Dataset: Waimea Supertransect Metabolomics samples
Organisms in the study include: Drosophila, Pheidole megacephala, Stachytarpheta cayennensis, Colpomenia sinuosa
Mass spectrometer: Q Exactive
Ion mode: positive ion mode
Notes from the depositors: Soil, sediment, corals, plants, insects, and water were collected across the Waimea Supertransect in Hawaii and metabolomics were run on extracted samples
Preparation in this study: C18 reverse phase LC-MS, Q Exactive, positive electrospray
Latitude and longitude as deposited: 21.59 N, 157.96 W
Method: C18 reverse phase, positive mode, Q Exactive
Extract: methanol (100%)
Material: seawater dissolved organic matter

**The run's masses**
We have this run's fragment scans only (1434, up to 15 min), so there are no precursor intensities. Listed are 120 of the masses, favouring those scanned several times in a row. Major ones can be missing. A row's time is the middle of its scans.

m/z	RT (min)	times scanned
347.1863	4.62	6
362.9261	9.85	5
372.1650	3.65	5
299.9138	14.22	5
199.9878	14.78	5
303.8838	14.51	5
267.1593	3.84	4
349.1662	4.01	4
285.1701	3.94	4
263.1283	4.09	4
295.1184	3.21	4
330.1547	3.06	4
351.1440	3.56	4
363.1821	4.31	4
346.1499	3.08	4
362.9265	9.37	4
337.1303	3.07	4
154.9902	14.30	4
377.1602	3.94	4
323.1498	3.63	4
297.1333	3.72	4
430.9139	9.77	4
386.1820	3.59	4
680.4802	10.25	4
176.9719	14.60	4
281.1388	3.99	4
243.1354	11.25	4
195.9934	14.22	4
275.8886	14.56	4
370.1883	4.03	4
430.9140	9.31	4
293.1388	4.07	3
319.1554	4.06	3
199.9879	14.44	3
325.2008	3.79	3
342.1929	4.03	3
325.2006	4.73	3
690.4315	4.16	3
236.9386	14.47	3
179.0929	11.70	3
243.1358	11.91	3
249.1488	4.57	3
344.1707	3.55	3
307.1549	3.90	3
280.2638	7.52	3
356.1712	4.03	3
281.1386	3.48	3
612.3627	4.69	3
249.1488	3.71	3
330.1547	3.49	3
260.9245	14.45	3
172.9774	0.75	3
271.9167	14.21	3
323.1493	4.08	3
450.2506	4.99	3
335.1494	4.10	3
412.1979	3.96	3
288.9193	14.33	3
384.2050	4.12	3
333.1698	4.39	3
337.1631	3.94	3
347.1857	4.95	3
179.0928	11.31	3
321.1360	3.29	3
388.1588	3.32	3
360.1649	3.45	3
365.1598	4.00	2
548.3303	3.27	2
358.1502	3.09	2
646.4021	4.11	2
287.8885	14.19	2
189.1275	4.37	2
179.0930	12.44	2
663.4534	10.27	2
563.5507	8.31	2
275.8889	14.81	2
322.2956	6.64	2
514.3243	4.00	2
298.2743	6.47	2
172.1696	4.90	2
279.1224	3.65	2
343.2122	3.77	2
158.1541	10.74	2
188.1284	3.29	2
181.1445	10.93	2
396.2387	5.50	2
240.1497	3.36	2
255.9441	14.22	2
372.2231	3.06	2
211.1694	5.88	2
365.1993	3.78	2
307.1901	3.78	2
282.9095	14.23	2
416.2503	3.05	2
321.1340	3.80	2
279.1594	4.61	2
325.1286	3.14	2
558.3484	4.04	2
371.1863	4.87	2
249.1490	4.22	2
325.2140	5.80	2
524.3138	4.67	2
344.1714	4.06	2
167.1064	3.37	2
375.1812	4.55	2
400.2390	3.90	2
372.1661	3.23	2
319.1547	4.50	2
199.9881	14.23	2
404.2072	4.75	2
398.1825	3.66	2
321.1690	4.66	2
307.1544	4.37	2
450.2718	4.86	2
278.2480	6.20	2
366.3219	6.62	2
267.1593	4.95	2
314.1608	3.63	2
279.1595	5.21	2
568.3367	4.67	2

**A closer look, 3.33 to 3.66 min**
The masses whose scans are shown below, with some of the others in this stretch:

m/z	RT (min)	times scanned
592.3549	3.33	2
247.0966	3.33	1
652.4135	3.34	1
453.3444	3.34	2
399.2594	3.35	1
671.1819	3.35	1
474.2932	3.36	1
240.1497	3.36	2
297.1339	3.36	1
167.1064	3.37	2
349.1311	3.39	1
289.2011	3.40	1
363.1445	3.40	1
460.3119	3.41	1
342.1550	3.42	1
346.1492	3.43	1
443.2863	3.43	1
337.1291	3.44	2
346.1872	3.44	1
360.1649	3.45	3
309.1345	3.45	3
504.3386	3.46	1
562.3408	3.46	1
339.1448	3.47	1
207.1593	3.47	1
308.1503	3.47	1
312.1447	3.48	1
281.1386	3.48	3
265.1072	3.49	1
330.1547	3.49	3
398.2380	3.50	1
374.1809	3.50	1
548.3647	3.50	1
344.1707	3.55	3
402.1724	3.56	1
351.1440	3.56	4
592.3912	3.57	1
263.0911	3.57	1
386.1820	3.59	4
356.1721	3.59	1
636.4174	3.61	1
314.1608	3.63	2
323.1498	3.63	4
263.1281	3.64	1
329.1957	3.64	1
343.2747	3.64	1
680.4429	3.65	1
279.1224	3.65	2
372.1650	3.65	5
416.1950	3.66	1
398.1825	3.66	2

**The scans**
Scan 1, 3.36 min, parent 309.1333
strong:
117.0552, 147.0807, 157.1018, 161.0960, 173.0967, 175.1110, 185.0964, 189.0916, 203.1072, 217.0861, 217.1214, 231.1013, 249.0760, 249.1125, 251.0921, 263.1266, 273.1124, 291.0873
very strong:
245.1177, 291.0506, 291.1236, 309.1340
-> C16H21O6+; most likely C16H20O6 as [M+H]+. No structure assigned. (p = 0.77).
Fragment ions: 117.0552 C5H9O3+ | 147.0807 C10H11O+ | 157.1018 C12H13+ | 161.0960 C11H13O+ | 173.0967 C12H13O+ | 185.0964 C13H13O+ | 189.0916 C12H13O2+ | 203.1072 C13H15O2+ | 217.0861 C13H13O3+ (C3H8O3 lost) | 231.1013 C14H15O3+ (C2H6O3 lost) | 245.1177 C15H17O3+ (CH2O2 + H2O lost) | 249.0760 C13H13O5+ (C3H8O lost) | 249.1125 C14H17O4+ (C2H4O2 lost) | 251.0921 C13H15O5+ (C3H6O lost) | 273.1124 C16H17O4+ (2 H2O lost) | 291.1236 C16H19O5+ (H2O lost) | 309.1340 C16H21O6+ precursor

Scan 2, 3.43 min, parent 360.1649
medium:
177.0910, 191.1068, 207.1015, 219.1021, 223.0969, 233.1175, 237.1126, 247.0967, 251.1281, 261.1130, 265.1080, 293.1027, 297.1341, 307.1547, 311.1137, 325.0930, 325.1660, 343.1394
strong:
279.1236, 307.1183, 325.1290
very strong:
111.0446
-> C16H26NO8+; most likely C16H22O8 as [M+NH4]+. No structure assigned. (p = 0.94).
Fragment ions: 111.0446 C6H7O2+ | 177.0910 C11H13O2+ | 191.1068 C12H15O2+ | 207.1015 C12H15O3+ | 219.1021 C13H15O3+ | 223.0969 C12H15O4+ | 233.1175 C14H17O3+ | 237.1126 C13H17O4+ | 247.0967 C14H15O4+ | 251.1281 C14H19O4+ | 261.1130 C15H17O4+ | 265.1080 C14H17O5+ | 279.1236 C15H19O5+ | 293.1027 C15H17O6+ | 297.1341 C15H21O6+ (CH5NO2 lost) | 307.1183 C16H19O6+ (2 H2O + NH3 lost) | 311.1137 C15H19O7+ | 325.1290 C16H21O7+ (H2O + NH3 lost) | 343.1394 C16H23O8+ (NH3 lost)

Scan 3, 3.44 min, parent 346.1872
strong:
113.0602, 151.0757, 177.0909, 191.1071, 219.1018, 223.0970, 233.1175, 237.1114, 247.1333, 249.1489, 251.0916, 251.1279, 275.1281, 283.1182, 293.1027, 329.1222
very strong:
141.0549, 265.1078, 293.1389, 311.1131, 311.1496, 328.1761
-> The ion is C16H28NO7+. (p = 0.98).
Fragment ions: 113.0602 C6H9O2+ | 141.0549 C7H9O3+ | 151.0757 C9H11O2+ | 177.0909 C11H13O2+ | 219.1018 C13H15O3+ | 233.1175 C14H17O3+ | 247.1333 C15H19O3+ | 249.1489 C15H21O3+ | 251.0916 C13H15O5+ | 251.1279 C14H19O4+ | 265.1078 C14H17O5+ | 275.1281 C16H19O4+ | 283.1182 C14H19O6+ | 293.1389 C16H21O5+ (2 H2O + NH3 lost) | 311.1496 C16H23O6+ (H2O + NH3 lost) | 328.1761 C16H26NO6+ (H2O lost)

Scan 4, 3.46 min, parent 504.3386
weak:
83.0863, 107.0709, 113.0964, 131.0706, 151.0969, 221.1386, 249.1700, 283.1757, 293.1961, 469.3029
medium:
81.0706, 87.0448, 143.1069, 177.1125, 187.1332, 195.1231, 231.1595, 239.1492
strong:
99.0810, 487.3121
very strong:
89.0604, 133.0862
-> C22H50NO11+; most likely C22H46O11 as [M+NH4]+. No structure assigned. (p = 1.00). Likely class: Organooxygen compounds.
Fragment ions: 81.0706 C6H9+ | 87.0448 C4H7O2+ | 89.0604 C4H9O2+ | 99.0810 C6H11O+ | 133.0862 C6H13O3+ | 143.1069 C8H15O2+ | 151.0969 C6H15O4+ | 177.1125 C8H17O4+ | 187.1332 C10H19O3+ | 195.1231 C8H19O5+ | 231.1595 C12H23O4+ | 239.1492 C10H23O6+ | 487.3121 C22H47O11+ (NH3 lost)

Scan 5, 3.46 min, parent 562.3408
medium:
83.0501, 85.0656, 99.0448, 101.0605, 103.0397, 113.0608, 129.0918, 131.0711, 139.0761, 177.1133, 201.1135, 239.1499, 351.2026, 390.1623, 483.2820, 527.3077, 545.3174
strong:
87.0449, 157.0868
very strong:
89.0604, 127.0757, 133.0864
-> C24H52NO13+; most likely C24H48O13 as [M+NH4]+. No structure assigned. (p = 0.89).
Fragment ions: 83.0501 C5H7O+ | 85.0656 C5H9O+ | 87.0449 C4H7O2+ | 89.0604 C4H9O2+ | 99.0448 C5H7O2+ | 101.0605 C5H9O2+ | 103.0397 C4H7O3+ | 113.0608 C6H9O2+ | 127.0757 C7H11O2+ | 129.0918 C7H13O2+ | 131.0711 C6H11O3+ | 133.0864 C6H13O3+ | 139.0761 C8H11O2+ | 157.0868 C8H13O3+ | 177.1133 C8H17O4+ | 201.1135 C10H17O4+ | 239.1499 C10H23O6+ | 390.1623 C13H28NO12+ | 483.2820 C22H43O11+ | 527.3077 C24H47O12+ (H2O + NH3 lost) | 545.3174 C24H49O13+ (NH3 lost)

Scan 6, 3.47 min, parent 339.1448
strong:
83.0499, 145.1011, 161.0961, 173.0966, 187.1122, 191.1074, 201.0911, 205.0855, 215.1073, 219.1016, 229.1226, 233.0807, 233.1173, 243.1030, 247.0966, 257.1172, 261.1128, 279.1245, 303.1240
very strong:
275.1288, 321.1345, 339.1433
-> C17H23O7+; most likely C17H22O7 as [M+H]+. No structure assigned. (p = 0.94).
Fragment ions: 83.0499 C5H7O+ | 145.1011 C11H13+ | 161.0961 C11H13O+ | 173.0966 C12H13O+ | 187.1122 C13H15O+ | 191.1074 C12H15O2+ | 201.0911 C13H13O2+ | 215.1073 C14H15O2+ | 219.1016 C13H15O3+ | 229.1226 C15H17O2+ | 233.0807 C13H13O4+ | 233.1173 C14H17O3+ | 243.1030 C15H15O3+ | 247.0966 C14H15O4+ (C3H8O3 lost) | 257.1172 C16H17O3+ | 261.1128 C15H17O4+ (C2H6O3 lost) | 275.1288 C16H19O4+ (CH2O2 + H2O lost) | 279.1245 C15H19O5+ (C2H4O2 lost) | 303.1240 C17H19O5+ (2 H2O lost) | 321.1345 C17H21O6+ (H2O lost) | 339.1433 C17H23O7+ precursor

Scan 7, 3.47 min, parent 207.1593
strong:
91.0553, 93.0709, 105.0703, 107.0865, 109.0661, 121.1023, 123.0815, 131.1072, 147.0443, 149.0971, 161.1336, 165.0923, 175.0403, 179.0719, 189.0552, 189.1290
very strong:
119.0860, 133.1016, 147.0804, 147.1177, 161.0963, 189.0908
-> C10H23O4+; most likely C10H22O4 as [M+H]+. No structure assigned.

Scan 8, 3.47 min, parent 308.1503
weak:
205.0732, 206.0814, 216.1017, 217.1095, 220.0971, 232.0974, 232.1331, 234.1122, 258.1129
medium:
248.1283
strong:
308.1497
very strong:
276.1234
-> C16H22NO5+; most likely C16H21NO5 as [M+H]+. No structure assigned. (p = 0.87).
Fragment ions: 206.0814 C11H12NO3+ | 220.0971 C12H14NO3+ (C4H8O2 lost) | 232.1331 C14H18NO2+ (C2H4O3 lost) | 248.1283 C14H18NO3+ (C2H4O2 lost) | 276.1234 C15H18NO4+ (CH4O lost) | 308.1497 C16H22NO5+ precursor

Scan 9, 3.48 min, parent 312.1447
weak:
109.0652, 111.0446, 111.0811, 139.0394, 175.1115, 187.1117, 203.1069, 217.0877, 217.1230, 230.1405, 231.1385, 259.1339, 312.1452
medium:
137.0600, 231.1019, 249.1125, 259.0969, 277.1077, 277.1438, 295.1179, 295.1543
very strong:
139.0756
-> The ion is C15H22NO6+. (p = 1.00).
Fragment ions: 111.0811 C7H11O+ | 137.0600 C8H9O2+ | 139.0756 C8H11O2+ | 231.1019 C14H15O3+ | 249.1125 C14H17O4+ (CH5NO2 lost) | 259.0969 C15H15O4+ (2 H2O + NH3 lost) | 277.1077 C15H17O5+ (H2O + NH3 lost) | 295.1179 C15H19O6+ (NH3 lost) | 312.1452 C15H22NO6+ precursor

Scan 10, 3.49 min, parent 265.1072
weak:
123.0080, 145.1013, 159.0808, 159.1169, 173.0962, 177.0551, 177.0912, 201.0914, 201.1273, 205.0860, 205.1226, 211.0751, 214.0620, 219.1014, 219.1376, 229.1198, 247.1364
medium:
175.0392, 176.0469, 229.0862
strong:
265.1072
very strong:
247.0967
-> The ion is C14H17O5+. (p = 1.00). Likely class: Coumarins and derivatives.
Fragment ions: 175.0392 C10H7O3+ (C4H10O2 lost) | 229.0862 C14H13O3+ (2 H2O lost) | 247.0967 C14H15O4+ (H2O lost) | 265.1072 C14H17O5+ precursor

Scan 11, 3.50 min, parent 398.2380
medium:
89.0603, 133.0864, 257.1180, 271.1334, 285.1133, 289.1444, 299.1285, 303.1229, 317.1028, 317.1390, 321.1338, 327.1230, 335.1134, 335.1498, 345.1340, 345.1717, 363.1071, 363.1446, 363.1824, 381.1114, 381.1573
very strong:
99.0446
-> C17H36NO9+; most likely C17H32O9 as [M+NH4]+. No structure assigned. (p = 0.95).
Candidates for C17H32O9 [M+NH4]+, with the chance of each: C=CC(=O)OCCOCCOCCOCCOCCOCCOCCO: 0.44 | something else: 0.56
Fragment ions: 89.0603 C4H9O2+ | 99.0446 C5H7O2+ | 133.0864 C6H13O3+

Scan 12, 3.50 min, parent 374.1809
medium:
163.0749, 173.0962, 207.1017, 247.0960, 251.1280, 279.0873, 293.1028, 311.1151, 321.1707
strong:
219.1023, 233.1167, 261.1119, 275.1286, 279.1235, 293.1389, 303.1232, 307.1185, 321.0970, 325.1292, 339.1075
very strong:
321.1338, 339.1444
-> C17H28NO8+; most likely C17H24O8 as [M+NH4]+. No structure assigned. (p = 0.97).
Fragment ions: 173.0962 C12H13O+ | 207.1017 C12H15O3+ | 251.1280 C14H19O4+ | 261.1119 C15H17O4+ | 275.1286 C16H19O4+ | 279.0873 C14H15O6+ | 279.1235 C15H19O5+ | 293.1028 C15H17O6+ | 293.1389 C16H21O5+ | 303.1232 C17H19O5+ | 307.1185 C16H19O6+ | 311.1151 C15H19O7+ | 321.1338 C17H21O6+ (2 H2O + NH3 lost) | 325.1292 C16H21O7+ | 339.1444 C17H23O7+ (H2O + NH3 lost)

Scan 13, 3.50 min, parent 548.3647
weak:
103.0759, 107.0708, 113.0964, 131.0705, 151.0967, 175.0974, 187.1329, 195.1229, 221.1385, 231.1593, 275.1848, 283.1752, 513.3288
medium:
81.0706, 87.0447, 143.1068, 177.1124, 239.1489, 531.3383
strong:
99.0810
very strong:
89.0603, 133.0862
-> C24H54NO12+; most likely C24H50O12 as [M+NH4]+. No structure assigned. (p = 0.99). Likely class: Organooxygen compounds.
Fragment ions: 81.0706 C6H9+ | 87.0447 C4H7O2+ | 89.0603 C4H9O2+ | 99.0810 C6H11O+ | 131.0705 C6H11O3+ | 133.0862 C6H13O3+ | 143.1068 C8H15O2+ | 177.1124 C8H17O4+ | 195.1229 C8H19O5+ | 231.1593 C12H23O4+ | 239.1489 C10H23O6+ | 531.3383 C24H51O12+ (NH3 lost)

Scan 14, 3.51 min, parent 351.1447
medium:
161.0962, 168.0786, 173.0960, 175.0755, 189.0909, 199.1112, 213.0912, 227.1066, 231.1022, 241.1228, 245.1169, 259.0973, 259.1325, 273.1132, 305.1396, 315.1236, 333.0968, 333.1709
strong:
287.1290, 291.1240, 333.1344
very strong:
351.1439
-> C18H23O7+; most likely C18H22O7 as [M+H]+. No structure assigned. (p = 0.91).
Fragment ions: 161.0962 C11H13O+ | 168.0786 C9H12O3+• | 173.0960 C12H13O+ | 175.0755 C11H11O2+ | 189.0909 C12H13O2+ | 213.0912 C14H13O2+ | 227.1066 C15H15O2+ | 231.1022 C14H15O3+ | 241.1228 C16H17O2+ | 259.0973 C15H15O4+ (C3H8O3 lost) | 273.1132 C16H17O4+ (C2H6O3 lost) | 287.1290 C17H19O4+ (CH2O2 + H2O lost) | 291.1240 C16H19O5+ (C2H4O2 lost) | 305.1396 C17H21O5+ (CH2O2 lost) | 315.1236 C18H19O5+ (2 H2O lost) | 333.1344 C18H21O6+ (H2O lost) | 351.1439 C18H23O7+ precursor

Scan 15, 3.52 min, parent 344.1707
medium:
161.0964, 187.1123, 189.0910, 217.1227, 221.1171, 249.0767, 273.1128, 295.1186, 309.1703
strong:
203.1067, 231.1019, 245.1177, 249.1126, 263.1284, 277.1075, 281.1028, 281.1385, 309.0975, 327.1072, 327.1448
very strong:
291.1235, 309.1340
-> C16H26NO7+; most likely C16H22O7 as [M+NH4]+. No structure assigned. (p = 0.98).
Fragment ions: 161.0964 C11H13O+ | 187.1123 C13H15O+ | 189.0910 C12H13O2+ | 203.1067 C13H15O2+ | 217.1227 C14H17O2+ | 221.1171 C13H17O3+ | 231.1019 C14H15O3+ | 245.1177 C15H17O3+ | 249.0767 C13H13O5+ | 249.1126 C14H17O4+ | 263.1284 C15H19O4+ | 273.1128 C16H17O4+ | 277.1075 C15H17O5+ | 281.1028 C14H17O6+ | 281.1385 C15H21O5+ (CH5NO2 lost) | 291.1235 C16H19O5+ (2 H2O + NH3 lost) | 295.1186 C15H19O6+ | 309.1340 C16H21O6+ (H2O + NH3 lost) | 327.1448 C16H23O7+ (NH3 lost)

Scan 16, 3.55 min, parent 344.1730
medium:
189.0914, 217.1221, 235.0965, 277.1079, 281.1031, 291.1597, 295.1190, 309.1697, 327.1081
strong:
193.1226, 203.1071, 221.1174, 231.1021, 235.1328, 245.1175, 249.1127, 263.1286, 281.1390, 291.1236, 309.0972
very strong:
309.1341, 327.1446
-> C16H26NO7+; most likely C16H22O7 as [M+NH4]+. No structure assigned. (p = 0.97).
Fragment ions: 189.0914 C12H13O2+ | 193.1226 C12H17O2+ | 203.1071 C13H15O2+ | 217.1221 C14H17O2+ | 221.1174 C13H17O3+ | 231.1021 C14H15O3+ | 235.0965 C13H15O4+ | 235.1328 C14H19O3+ | 245.1175 C15H17O3+ | 249.1127 C14H17O4+ | 263.1286 C15H19O4+ | 277.1079 C15H17O5+ | 281.1031 C14H17O6+ | 281.1390 C15H21O5+ (CH5NO2 lost) | 291.1236 C16H19O5+ (2 H2O + NH3 lost) | 295.1190 C15H19O6+ | 309.1341 C16H21O6+ (H2O + NH3 lost) | 327.1446 C16H23O7+ (NH3 lost)

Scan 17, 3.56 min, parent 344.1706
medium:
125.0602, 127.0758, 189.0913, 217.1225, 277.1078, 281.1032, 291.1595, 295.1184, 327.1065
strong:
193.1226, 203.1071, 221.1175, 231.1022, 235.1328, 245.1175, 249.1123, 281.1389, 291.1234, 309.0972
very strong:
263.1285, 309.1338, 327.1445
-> C16H26NO7+; most likely C16H22O7 as [M+NH4]+. No structure assigned. (p = 0.97).
Fragment ions: 125.0602 C7H9O2+ | 127.0758 C7H11O2+ | 189.0913 C12H13O2+ | 193.1226 C12H17O2+ | 203.1071 C13H15O2+ | 217.1225 C14H17O2+ | 221.1175 C13H17O3+ | 231.1022 C14H15O3+ | 235.1328 C14H19O3+ | 245.1175 C15H17O3+ | 249.1123 C14H17O4+ | 263.1285 C15H19O4+ | 277.1078 C15H17O5+ | 281.1032 C14H17O6+ | 281.1389 C15H21O5+ (CH5NO2 lost) | 291.1234 C16H19O5+ (2 H2O + NH3 lost) | 295.1184 C15H19O6+ | 309.1338 C16H21O6+ (H2O + NH3 lost) | 327.1445 C16H23O7+ (NH3 lost)

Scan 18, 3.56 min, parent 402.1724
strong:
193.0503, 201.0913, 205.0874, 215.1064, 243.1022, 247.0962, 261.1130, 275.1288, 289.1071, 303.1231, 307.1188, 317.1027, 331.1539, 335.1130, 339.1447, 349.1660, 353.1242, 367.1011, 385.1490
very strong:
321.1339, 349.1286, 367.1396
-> Likely calcium adduct ion: CaC13H34N2O7S+. (p = 0.70)

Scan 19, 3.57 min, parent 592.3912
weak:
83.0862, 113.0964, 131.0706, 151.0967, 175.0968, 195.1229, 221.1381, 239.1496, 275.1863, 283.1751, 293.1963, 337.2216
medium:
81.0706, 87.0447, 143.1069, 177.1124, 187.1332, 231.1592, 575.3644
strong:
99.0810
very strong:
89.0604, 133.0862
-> C26H58NO13+; most likely C26H54O13 as [M+NH4]+. No structure assigned. (p = 0.99). Likely class: Organooxygen compounds.
Fragment ions: 81.0706 C6H9+ | 87.0447 C4H7O2+ | 89.0604 C4H9O2+ | 99.0810 C6H11O+ | 131.0706 C6H11O3+ | 133.0862 C6H13O3+ | 143.1069 C8H15O2+ | 177.1124 C8H17O4+ | 187.1332 C10H19O3+ | 195.1229 C8H19O5+ | 231.1592 C12H23O4+ | 239.1496 C10H23O6+ | 575.3644 C26H55O13+ (NH3 lost)

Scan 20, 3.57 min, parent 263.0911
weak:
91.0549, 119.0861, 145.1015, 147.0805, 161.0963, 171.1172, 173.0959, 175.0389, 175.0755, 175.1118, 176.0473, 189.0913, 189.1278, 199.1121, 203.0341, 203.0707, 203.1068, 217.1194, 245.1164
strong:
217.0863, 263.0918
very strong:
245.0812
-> The ion is C14H15O5+. (p = 1.00).
Fragment ions: 175.0389 C10H7O3+ (C4H8O2 lost) | 203.0707 C12H11O3+ (C2H4O2 lost) | 217.0863 C13H13O3+ (CH2O2 lost) | 245.0812 C14H13O4+ (H2O lost) | 263.0918 C14H15O5+ precursor

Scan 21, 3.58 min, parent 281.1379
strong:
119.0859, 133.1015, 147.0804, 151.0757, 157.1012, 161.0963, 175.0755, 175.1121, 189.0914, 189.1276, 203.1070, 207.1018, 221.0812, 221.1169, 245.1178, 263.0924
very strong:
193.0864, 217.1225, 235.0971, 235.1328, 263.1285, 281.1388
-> The ion is C15H21O5+. (p = 1.00).
Fragment ions: 119.0859 C9H11+ | 133.1015 C10H13+ | 147.0804 C10H11O+ | 151.0757 C9H11O2+ | 157.1012 C12H13+ | 161.0963 C11H13O+ | 175.0755 C11H11O2+ | 175.1121 C12H15O+ | 189.0914 C12H13O2+ (C3H8O3 lost) | 189.1276 C13H17O+ (C2H4O4 lost) | 193.0864 C11H13O3+ (C4H8O2 lost) | 203.1070 C13H15O2+ (C2H6O3 lost) | 207.1018 C12H15O3+ (C3H6O2 lost) | 217.1225 C14H17O2+ (CH2O2 + H2O lost) | 221.0812 C12H13O4+ (C3H8O lost) | 235.0971 C13H15O4+ (C2H6O lost) | 235.1328 C14H19O3+ (CH2O2 lost) | 245.1178 C15H17O3+ (2 H2O lost) | 263.1285 C15H19O4+ (H2O lost) | 281.1388 C15H21O5+ precursor

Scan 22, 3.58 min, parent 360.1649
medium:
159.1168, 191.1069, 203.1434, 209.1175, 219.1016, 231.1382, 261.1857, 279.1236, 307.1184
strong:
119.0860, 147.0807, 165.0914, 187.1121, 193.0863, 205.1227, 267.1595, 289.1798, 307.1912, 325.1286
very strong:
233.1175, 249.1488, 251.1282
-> C16H26NO8+; most likely C16H22O8 as [M+NH4]+. No structure assigned. (p = 0.99).
Fragment ions: 119.0860 C9H11+ | 147.0807 C10H11O+ | 159.1168 C12H15+ | 165.0914 C10H13O2+ | 187.1121 C13H15O+ | 191.1069 C12H15O2+ | 193.0863 C11H13O3+ | 203.1434 C14H19O+ | 205.1227 C13H17O2+ | 209.1175 C12H17O3+ | 219.1016 C13H15O3+ | 231.1382 C15H19O2+ | 233.1175 C14H17O3+ | 249.1488 C15H21O3+ | 251.1282 C14H19O4+ | 267.1595 C15H23O4+ (CH3NO4 lost) | 279.1236 C15H19O5+ | 307.1184 C16H19O6+ (2 H2O + NH3 lost) | 325.1286 C16H21O7+ (H2O + NH3 lost)

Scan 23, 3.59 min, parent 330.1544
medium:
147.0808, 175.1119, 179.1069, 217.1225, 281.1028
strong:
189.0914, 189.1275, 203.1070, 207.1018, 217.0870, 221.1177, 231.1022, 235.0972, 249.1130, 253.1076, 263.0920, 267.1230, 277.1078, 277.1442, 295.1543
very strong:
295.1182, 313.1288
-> C15H24NO7+; most likely C15H20O7 as [M+NH4]+. No structure assigned. (p = 0.96).
Fragment ions: 147.0808 C10H11O+ | 175.1119 C12H15O+ | 179.1069 C11H15O2+ | 189.0914 C12H13O2+ | 189.1275 C13H17O+ | 203.1070 C13H15O2+ | 207.1018 C12H15O3+ | 217.0870 C13H13O3+ | 217.1225 C14H17O2+ | 221.1177 C13H17O3+ | 231.1022 C14H15O3+ | 235.0972 C13H15O4+ | 249.1130 C14H17O4+ | 253.1076 C13H17O5+ (C2H7NO2 lost) | 263.0920 C14H15O5+ | 267.1230 C14H19O5+ (CH5NO2 lost) | 277.1078 C15H17O5+ (2 H2O + NH3 lost) | 281.1028 C14H17O6+ | 295.1182 C15H19O6+ (H2O + NH3 lost) | 313.1288 C15H21O7+ (NH3 lost)

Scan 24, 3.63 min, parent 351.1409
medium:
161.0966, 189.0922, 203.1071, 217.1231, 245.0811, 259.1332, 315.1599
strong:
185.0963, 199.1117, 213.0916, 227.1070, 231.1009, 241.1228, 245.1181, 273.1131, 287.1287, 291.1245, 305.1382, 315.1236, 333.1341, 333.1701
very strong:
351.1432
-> Best ion formula, uncertain: C16H24NaO7+. Another ion of the same compound would help confirm this. (p = 0.87).
Fragment ions: 161.0966 C11H13O+ | 185.0963 C13H13O+ | 189.0922 C12H13O2+ | 199.1117 C14H15O+ | 203.1071 C13H15O2+ | 213.0916 C14H13O2+ | 217.1231 C14H17O2+ | 227.1070 C15H15O2+ | 231.1009 C12H16NaO3+ | 245.0811 C14H13O4+ | 245.1181 C15H17O3+ | 259.1332 C16H19O3+ | 273.1131 C16H17O4+ | 291.1245 C16H19O5+ | 305.1382 C15H22NaO5+ (CH2O2 lost) | 333.1341 C16H22NaO6+ (H2O lost) | 351.1432 C16H24NaO7+ precursor

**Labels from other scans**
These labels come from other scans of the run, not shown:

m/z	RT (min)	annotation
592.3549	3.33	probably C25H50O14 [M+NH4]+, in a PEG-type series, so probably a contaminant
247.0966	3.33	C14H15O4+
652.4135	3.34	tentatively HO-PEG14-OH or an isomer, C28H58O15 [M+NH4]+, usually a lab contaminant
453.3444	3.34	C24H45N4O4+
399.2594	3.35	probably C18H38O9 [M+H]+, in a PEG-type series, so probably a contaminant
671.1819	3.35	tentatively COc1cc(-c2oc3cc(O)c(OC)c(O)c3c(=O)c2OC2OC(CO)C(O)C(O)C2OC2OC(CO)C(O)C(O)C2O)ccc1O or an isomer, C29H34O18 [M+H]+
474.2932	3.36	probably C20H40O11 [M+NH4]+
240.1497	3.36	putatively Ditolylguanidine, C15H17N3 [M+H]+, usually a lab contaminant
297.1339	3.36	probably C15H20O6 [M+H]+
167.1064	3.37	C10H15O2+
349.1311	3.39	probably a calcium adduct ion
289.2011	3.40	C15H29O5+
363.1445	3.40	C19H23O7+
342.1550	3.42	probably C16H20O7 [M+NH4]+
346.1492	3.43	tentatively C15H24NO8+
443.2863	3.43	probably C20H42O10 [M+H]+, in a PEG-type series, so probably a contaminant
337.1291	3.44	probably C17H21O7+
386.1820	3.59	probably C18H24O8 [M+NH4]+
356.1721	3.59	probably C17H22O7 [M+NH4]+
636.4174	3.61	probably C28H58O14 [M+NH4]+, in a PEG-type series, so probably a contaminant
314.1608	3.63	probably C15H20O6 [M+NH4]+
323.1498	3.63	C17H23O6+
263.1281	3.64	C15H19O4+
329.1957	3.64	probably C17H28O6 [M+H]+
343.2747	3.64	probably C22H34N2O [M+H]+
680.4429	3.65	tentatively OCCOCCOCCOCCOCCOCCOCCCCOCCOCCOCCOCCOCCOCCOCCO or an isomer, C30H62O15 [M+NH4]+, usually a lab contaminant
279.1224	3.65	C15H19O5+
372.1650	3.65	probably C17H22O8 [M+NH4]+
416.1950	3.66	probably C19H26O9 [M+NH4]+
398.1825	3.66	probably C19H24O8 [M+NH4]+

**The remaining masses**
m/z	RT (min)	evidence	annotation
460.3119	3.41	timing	probably [M+NH4]+ of the molecule that gives 443.2863 (C20H42O10), in a PEG-type series, so probably a contaminant
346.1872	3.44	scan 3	C16H28NO7+
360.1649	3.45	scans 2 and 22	probably C16H22O8 [M+NH4]+
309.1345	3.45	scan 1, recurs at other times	probably C16H20O6 [M+H]+ (perhaps background, or a peak's tail)
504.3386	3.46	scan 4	probably C22H46O11 [M+NH4]+, in a PEG-type series, so probably a contaminant
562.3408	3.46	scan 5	probably C24H48O13 [M+NH4]+
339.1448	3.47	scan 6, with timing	probably [M+H-H2O]+ of the molecule that gives 374.1809 (C17H24O8)
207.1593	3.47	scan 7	probably C10H22O4 [M+H]+
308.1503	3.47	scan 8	probably C16H21NO5 [M+H]+
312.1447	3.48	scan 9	C15H22NO6+
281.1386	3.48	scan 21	C15H21O5+
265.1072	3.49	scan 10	C14H17O5+
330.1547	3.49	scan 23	probably C15H20O7 [M+NH4]+
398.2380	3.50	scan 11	probably C17H32O9 [M+NH4]+
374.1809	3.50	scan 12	probably C17H24O8 [M+NH4]+
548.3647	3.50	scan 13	probably C24H50O12 [M+NH4]+, in a PEG-type series, so probably a contaminant
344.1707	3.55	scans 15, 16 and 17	probably C16H22O7 [M+NH4]+
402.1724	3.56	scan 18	probably a calcium adduct ion
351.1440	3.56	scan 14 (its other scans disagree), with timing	probably [M+H-H2O]+ of the molecule that gives 386.1820 (C18H24O8)
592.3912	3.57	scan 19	probably C26H54O13 [M+NH4]+, in a PEG-type series, so probably a contaminant
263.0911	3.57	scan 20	C14H15O5+

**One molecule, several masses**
- At 3.43 min, 2 masses probably come from one molecule, C20H42O10, in a PEG-type series, so probably a contaminant: 443.2863 [M+H]+ and 460.3119 [M+NH4]+.
- At 3.50 min, 2 masses probably come from one molecule, C17H24O8: 374.1809 [M+NH4]+ and 339.1448 [M+H-H2O]+.
- At 3.59 min, 2 masses probably come from one molecule, C18H24O8: 386.1820 [M+NH4]+ and 351.1440 [M+H-H2O]+.